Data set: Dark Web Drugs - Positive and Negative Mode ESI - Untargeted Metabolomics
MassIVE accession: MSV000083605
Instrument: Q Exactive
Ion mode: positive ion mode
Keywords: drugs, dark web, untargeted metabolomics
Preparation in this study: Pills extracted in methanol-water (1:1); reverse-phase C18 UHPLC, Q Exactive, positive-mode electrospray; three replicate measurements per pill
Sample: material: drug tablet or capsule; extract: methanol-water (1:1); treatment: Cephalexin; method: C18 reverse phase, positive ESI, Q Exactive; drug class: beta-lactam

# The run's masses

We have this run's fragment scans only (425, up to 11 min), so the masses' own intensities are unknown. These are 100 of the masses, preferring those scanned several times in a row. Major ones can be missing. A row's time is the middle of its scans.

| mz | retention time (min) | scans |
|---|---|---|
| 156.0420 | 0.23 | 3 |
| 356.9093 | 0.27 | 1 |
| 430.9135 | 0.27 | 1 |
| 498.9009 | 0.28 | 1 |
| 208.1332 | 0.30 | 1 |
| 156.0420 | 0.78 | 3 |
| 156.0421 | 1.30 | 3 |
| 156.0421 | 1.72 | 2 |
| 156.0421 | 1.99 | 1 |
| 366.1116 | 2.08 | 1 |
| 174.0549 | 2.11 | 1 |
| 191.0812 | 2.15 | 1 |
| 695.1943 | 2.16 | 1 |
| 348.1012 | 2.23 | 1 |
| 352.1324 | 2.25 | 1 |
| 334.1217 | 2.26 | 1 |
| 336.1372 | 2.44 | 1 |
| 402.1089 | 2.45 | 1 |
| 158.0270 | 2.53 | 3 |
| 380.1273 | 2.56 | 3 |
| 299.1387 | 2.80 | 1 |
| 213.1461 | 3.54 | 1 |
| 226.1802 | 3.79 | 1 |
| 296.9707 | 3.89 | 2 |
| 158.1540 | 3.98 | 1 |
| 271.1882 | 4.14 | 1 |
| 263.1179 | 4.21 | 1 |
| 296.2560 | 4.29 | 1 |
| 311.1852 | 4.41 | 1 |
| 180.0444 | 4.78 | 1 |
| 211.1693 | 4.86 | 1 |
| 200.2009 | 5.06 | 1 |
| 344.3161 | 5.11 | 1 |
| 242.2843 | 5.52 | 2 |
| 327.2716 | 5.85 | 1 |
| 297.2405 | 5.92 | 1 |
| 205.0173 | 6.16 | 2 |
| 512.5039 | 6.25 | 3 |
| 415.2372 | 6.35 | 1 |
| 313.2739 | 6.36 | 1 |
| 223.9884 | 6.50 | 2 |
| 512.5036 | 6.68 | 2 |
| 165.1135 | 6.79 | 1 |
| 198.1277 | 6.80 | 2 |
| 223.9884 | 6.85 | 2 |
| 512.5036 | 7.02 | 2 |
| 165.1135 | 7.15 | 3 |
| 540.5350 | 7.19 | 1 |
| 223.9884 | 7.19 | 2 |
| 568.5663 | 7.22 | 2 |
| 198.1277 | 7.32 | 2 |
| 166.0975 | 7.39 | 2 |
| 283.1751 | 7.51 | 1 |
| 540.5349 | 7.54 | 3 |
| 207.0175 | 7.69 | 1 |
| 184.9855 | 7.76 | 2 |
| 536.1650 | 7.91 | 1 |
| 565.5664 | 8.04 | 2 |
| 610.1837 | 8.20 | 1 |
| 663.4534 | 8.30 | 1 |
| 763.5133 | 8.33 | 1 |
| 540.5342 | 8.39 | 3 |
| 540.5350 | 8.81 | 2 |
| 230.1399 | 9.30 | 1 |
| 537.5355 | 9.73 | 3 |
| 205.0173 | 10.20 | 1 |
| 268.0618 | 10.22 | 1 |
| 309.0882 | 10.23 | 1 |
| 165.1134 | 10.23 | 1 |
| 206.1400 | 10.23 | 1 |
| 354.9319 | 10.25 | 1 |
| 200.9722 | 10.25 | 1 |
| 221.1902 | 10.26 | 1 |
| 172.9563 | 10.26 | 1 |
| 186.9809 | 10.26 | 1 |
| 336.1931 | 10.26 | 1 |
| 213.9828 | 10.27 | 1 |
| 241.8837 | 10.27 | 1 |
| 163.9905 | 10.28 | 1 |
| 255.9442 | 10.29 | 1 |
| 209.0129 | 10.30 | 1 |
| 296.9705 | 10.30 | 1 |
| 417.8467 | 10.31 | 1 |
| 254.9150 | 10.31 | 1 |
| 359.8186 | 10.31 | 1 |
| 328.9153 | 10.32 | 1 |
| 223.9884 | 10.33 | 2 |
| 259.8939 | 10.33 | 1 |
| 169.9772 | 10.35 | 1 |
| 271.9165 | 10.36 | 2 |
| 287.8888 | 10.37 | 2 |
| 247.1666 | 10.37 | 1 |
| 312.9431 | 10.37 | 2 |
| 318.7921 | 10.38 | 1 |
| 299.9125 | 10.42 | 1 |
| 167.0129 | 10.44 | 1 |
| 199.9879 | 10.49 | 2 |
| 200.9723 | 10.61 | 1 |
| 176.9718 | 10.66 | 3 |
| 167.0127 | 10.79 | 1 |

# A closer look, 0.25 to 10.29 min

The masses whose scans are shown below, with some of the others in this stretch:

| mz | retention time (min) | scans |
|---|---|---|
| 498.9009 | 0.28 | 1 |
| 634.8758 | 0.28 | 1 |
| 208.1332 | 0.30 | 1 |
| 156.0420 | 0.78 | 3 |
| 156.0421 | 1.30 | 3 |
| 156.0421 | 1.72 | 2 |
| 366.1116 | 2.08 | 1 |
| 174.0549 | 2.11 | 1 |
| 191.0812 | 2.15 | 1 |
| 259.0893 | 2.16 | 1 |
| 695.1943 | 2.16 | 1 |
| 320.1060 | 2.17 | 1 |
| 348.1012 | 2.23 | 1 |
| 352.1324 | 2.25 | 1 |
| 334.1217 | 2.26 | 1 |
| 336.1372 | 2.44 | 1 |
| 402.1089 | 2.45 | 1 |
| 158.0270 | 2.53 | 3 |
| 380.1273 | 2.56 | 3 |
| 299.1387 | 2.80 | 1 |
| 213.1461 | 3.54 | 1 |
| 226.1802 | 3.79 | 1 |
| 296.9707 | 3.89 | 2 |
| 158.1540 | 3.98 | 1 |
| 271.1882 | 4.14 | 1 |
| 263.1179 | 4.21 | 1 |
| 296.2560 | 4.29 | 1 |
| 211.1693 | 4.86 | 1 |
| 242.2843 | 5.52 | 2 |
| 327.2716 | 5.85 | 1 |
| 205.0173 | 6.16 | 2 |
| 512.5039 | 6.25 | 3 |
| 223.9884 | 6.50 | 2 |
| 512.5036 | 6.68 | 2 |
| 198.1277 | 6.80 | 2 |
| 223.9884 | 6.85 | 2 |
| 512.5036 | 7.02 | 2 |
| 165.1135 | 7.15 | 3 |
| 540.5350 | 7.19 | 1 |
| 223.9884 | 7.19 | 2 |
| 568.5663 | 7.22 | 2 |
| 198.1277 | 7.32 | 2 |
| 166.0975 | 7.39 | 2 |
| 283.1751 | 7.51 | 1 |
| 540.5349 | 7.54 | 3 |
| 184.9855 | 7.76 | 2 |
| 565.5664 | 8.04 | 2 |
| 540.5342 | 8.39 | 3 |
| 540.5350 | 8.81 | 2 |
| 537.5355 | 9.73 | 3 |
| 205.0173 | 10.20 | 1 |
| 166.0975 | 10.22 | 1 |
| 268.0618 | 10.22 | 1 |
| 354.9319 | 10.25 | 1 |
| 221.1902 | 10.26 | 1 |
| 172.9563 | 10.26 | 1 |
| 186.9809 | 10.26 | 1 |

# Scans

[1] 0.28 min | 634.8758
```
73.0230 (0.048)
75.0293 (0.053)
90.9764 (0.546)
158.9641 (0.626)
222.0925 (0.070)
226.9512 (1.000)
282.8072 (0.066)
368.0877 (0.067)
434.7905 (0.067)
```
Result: Reads as salt cluster ion. (p = 0.80)

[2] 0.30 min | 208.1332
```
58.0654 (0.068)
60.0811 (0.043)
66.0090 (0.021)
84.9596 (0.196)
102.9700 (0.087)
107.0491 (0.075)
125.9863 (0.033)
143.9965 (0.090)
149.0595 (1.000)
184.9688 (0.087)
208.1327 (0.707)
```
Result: Ion formula C12H18NO2+; adduct and structure open. (p = 1.00)

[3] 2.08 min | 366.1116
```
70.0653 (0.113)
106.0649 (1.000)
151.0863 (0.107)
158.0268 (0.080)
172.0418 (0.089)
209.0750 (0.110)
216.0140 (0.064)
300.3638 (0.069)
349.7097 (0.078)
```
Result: Ion C16H20N3O5S+, likely [M+H]+ of C16H19N3O5S; structure open. (p = 0.83)

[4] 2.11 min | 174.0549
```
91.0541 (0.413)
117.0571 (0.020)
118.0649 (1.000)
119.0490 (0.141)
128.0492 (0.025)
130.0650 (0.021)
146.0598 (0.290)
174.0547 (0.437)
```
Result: Ion formula C10H8NO2+; adduct and structure open. (p = 1.00)

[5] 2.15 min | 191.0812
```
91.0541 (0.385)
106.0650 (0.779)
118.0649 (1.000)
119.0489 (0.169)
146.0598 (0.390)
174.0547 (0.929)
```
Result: Ion formula C10H11N2O2+; adduct and structure open. (p = 1.00)

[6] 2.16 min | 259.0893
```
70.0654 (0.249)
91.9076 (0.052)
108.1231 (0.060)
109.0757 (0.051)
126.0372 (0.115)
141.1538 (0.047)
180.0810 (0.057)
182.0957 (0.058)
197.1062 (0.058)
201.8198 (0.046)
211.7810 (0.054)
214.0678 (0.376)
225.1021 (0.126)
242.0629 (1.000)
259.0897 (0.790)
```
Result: Mass differences fit NH3 to 242.0629, H2S to 225.1021, CH3NO to 214.0678. Candidate ion formulas, none certain: C14H15N2OS+ 0.90. The first would be C14H14N2OS as [M+H]+.

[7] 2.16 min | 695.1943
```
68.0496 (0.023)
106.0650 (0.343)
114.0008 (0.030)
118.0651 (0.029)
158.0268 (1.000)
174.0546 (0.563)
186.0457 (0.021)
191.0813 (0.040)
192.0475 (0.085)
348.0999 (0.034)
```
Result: Ion formula C32H35N6O8S2+; adduct and structure open. (p = 0.98) Likely class: Lactams.

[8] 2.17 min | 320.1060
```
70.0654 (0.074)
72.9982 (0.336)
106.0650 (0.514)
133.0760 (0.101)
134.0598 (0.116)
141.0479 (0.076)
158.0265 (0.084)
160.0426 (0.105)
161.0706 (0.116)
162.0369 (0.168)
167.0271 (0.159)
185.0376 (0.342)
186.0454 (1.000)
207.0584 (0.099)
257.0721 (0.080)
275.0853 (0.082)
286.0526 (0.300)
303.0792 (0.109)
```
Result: Ion C15H18N3O3S+, likely [M+H]+ of C15H17N3O3S; structure open. (p = 0.88)

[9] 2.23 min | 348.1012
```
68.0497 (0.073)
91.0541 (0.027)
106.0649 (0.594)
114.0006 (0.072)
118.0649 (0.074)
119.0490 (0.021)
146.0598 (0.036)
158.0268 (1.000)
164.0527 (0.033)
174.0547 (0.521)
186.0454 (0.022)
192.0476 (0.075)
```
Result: Ion C16H18N3O4S+, likely [M+H]+ of C16H17N3O4S; structure open. (p = 1.00) Likely class: Lactams.

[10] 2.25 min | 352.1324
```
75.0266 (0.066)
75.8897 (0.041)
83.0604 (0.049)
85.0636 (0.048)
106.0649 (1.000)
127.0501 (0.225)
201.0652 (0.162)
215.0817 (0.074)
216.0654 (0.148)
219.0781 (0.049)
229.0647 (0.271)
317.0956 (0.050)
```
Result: Candidate ion formulas, none certain: C16H22N3O4S+ 0.77.

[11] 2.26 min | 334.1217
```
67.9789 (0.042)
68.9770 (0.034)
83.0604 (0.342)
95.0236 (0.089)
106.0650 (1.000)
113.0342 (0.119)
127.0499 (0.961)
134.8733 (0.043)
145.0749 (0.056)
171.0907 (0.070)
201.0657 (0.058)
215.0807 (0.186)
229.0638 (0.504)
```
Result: Candidate ion formulas, none certain: C16H20N3O3S+ 0.89. The first would be C16H19N3O3S as [M+H]+.

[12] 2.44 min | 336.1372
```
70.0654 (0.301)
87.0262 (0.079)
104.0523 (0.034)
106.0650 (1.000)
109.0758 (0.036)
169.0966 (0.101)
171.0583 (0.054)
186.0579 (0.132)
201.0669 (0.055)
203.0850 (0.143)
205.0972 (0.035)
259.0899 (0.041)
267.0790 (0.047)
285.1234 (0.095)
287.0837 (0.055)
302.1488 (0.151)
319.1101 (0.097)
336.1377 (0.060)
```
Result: Ion C16H22N3O3S+, likely [M+H]+ of C16H21N3O3S; structure open. (p = 0.91)

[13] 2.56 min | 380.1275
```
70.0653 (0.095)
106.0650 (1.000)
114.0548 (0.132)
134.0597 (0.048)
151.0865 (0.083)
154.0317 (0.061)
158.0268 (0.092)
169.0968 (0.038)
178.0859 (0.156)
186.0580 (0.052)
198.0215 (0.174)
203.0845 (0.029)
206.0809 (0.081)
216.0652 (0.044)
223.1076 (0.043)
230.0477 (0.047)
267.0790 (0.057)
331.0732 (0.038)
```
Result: Ion C17H22N3O5S+, likely [M+H]+ of C17H21N3O5S; structure open. (p = 0.97). Likely class: Carboxylic acids and derivatives.
Possible structures for C17H21N3O5S [M+H]+ (probability):
  COC(=O)C(NC(=O)C(N)c1ccccc1)C1NC(C(=O)O)=C(C)CS1 (in silico) 7%
  COC1(NC(=O)C(N)c2ccccc2)C(=O)N2C(C(=O)O)C(C)(C)SC21 6%
  none of these 87%

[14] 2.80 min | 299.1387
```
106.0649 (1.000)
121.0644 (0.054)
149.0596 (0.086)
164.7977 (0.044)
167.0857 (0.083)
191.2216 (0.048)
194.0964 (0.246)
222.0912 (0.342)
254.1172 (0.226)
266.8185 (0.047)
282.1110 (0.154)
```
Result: Ion C17H19N2O3+, likely [M+H]+ of C17H18N2O3; structure open. (p = 0.94). Likely class: Carboxylic acids and derivatives.
Possible structures for C17H18N2O3 [M+H]+ (probability):
  methyl 2-[(2-amino-2-phenylacetyl)amino]-2-phenylacetate, COC(=O)C(NC(=O)C(N)c1ccccc1)c1ccccc1 (in silico) 24%
  none of these 76%

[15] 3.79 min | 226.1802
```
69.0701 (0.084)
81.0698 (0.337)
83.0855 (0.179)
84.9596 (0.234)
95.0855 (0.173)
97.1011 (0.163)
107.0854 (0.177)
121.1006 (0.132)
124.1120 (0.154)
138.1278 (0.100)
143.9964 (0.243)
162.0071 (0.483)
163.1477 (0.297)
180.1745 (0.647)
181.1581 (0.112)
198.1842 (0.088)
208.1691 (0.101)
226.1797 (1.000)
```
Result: Ion formula C13H24NO2+; adduct and structure open. (p = 1.00).
Possible structures (probability):
  13-amino-13-oxotridecanoic acid, NC(=O)CCCCCCCCCCCC(=O)O as [M+H-H2O]+ (in silico) 7%
  12-cyanododecanoic acid, N#CCCCCCCCCCCCC(=O)O as [M+H]+ 4%
  none of these 89%

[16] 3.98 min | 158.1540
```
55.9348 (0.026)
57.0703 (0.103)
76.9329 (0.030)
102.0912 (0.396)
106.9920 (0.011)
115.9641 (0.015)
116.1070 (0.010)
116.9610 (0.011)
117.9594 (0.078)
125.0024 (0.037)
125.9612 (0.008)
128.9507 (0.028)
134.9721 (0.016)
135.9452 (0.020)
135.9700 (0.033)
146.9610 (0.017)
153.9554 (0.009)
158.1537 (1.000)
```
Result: Ion C9H20NO+, likely [M+H]+ of C9H19NO; structure open. (p = 0.92)

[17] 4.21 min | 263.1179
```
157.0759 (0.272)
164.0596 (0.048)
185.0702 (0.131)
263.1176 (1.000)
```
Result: Mass differences fit C6H6 to 185.0702. Ion C17H15N2O+, likely [M+H]+ of C17H14N2O; structure open. (p = 0.74)

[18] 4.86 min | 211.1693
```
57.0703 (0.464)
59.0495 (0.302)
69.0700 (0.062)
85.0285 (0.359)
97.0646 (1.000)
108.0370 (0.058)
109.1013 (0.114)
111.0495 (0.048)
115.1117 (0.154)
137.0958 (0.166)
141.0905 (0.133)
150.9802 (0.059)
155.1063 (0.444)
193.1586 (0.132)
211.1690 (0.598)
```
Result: Ion formula C13H23O2+; adduct and structure open. (p = 0.99) Likely class: Organooxygen compounds.

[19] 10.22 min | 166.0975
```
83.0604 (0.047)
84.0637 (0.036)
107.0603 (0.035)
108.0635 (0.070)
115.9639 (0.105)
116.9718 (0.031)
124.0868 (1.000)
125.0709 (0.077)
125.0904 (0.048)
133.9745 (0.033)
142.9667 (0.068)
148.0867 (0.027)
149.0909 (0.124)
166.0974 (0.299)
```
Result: Mass differences fit C2H2O to 124.0868. Best ion formula, uncertain: C8H12N3O+. The call may need more than this one scan. (p = 0.76)

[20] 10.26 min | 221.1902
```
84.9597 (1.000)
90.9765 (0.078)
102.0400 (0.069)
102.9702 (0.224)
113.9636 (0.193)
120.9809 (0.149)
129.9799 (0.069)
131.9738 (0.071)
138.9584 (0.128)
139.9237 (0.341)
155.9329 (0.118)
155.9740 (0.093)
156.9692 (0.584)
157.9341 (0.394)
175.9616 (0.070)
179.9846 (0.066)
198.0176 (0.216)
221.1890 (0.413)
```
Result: Best ion formula, uncertain: C15H25O+. The call may need more than this one scan. Some main peaks are unassigned, so the spectrum may be mixed.

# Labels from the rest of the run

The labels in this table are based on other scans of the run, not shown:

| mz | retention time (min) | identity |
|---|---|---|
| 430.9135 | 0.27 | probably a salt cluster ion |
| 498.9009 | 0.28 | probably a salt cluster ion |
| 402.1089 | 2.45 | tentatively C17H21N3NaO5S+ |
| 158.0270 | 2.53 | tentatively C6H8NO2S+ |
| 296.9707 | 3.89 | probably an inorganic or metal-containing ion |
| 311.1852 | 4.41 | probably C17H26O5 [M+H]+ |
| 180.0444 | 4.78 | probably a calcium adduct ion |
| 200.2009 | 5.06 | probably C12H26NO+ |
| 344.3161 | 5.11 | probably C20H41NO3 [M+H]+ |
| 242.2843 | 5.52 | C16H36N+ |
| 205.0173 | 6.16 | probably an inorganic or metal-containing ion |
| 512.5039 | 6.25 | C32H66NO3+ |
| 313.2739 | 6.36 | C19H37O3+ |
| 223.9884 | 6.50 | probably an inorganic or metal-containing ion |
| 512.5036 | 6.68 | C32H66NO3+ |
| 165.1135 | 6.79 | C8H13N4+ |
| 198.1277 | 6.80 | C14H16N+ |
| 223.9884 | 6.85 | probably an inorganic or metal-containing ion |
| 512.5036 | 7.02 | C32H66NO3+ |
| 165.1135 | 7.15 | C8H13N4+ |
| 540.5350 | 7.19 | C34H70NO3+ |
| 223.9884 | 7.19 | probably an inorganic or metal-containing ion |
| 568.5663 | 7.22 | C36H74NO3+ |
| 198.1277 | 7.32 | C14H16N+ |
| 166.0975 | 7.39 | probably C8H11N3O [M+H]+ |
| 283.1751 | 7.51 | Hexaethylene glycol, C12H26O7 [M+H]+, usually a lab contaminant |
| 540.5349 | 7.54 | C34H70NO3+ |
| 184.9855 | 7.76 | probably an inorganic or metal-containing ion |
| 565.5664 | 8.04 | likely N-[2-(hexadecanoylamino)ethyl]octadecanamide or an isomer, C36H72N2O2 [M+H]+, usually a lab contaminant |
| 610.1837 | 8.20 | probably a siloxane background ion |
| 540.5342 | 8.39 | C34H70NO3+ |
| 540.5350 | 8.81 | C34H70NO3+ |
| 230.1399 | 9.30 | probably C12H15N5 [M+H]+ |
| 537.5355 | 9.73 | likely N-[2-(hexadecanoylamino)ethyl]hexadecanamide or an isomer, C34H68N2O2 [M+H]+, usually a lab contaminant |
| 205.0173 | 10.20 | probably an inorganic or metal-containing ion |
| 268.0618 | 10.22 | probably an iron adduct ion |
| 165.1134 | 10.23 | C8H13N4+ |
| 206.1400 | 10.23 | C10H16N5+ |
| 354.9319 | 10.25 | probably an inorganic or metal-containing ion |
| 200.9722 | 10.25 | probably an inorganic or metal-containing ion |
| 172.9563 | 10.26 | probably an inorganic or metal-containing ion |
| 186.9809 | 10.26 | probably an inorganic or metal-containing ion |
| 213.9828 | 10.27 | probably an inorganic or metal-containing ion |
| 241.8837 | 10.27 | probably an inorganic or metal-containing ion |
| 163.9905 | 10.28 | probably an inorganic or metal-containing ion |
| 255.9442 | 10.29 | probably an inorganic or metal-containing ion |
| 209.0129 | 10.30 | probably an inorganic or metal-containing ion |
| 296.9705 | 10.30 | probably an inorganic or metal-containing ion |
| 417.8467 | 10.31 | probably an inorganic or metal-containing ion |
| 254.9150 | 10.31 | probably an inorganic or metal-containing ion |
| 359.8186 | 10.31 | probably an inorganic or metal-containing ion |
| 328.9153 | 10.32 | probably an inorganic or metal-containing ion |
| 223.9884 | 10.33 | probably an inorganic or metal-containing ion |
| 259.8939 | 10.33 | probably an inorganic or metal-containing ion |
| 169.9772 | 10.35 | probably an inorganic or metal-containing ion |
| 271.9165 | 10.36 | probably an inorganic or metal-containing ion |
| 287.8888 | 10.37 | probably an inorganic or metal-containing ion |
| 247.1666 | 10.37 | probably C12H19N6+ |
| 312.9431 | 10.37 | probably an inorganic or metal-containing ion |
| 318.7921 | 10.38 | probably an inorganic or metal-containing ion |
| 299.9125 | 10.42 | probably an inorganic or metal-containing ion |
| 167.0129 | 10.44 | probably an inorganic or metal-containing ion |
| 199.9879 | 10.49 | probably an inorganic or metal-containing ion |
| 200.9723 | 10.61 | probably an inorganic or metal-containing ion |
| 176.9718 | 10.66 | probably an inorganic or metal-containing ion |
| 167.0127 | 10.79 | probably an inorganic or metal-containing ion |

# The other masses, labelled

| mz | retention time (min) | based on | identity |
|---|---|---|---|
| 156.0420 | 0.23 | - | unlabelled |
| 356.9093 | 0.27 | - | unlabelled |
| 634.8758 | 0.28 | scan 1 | probably a salt cluster ion |
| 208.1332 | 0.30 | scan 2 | C12H18NO2+ |
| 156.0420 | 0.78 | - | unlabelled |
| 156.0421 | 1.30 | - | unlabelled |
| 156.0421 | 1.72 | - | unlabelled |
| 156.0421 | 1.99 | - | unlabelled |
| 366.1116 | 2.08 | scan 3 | probably C16H19N3O5S [M+H]+ |
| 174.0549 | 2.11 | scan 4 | C10H8NO2+ |
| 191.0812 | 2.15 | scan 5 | C10H11N2O2+ |
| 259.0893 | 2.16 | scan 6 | unlabelled |
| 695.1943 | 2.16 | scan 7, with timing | probably [2M+H]+ of the molecule that gives 348.1012 (C16H17N3O4S) |
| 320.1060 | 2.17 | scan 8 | probably C15H17N3O3S [M+H]+ |
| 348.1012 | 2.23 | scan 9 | probably C16H17N3O4S [M+H]+ |
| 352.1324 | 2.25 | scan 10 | unlabelled |
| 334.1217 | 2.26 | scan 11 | unlabelled |
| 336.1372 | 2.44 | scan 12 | probably C16H21N3O3S [M+H]+ |
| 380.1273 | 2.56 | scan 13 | probably C17H21N3O5S [M+H]+ |
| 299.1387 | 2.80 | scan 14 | probably C17H18N2O3 [M+H]+ |
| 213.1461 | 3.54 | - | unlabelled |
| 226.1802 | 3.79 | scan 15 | C13H24NO2+ |
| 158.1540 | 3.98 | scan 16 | probably C9H19NO [M+H]+ |
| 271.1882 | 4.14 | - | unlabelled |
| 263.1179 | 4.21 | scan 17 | probably C17H14N2O [M+H]+ |
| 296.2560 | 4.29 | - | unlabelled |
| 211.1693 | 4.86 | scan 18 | C13H23O2+ |
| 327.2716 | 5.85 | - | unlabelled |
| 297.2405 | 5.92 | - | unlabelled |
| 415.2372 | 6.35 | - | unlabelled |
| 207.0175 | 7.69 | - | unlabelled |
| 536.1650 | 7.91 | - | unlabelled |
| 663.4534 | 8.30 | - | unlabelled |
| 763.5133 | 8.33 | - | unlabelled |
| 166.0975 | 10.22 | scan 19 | tentatively C8H12N3O+ |
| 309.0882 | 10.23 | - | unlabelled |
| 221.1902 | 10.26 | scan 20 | tentatively C15H25O+ (the spectrum may be mixed) |
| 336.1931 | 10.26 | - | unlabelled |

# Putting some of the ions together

- At 2.23 min, 2 masses probably come from one molecule, C16H17N3O4S: 348.1012 [M+H]+ and 695.1943 [2M+H]+.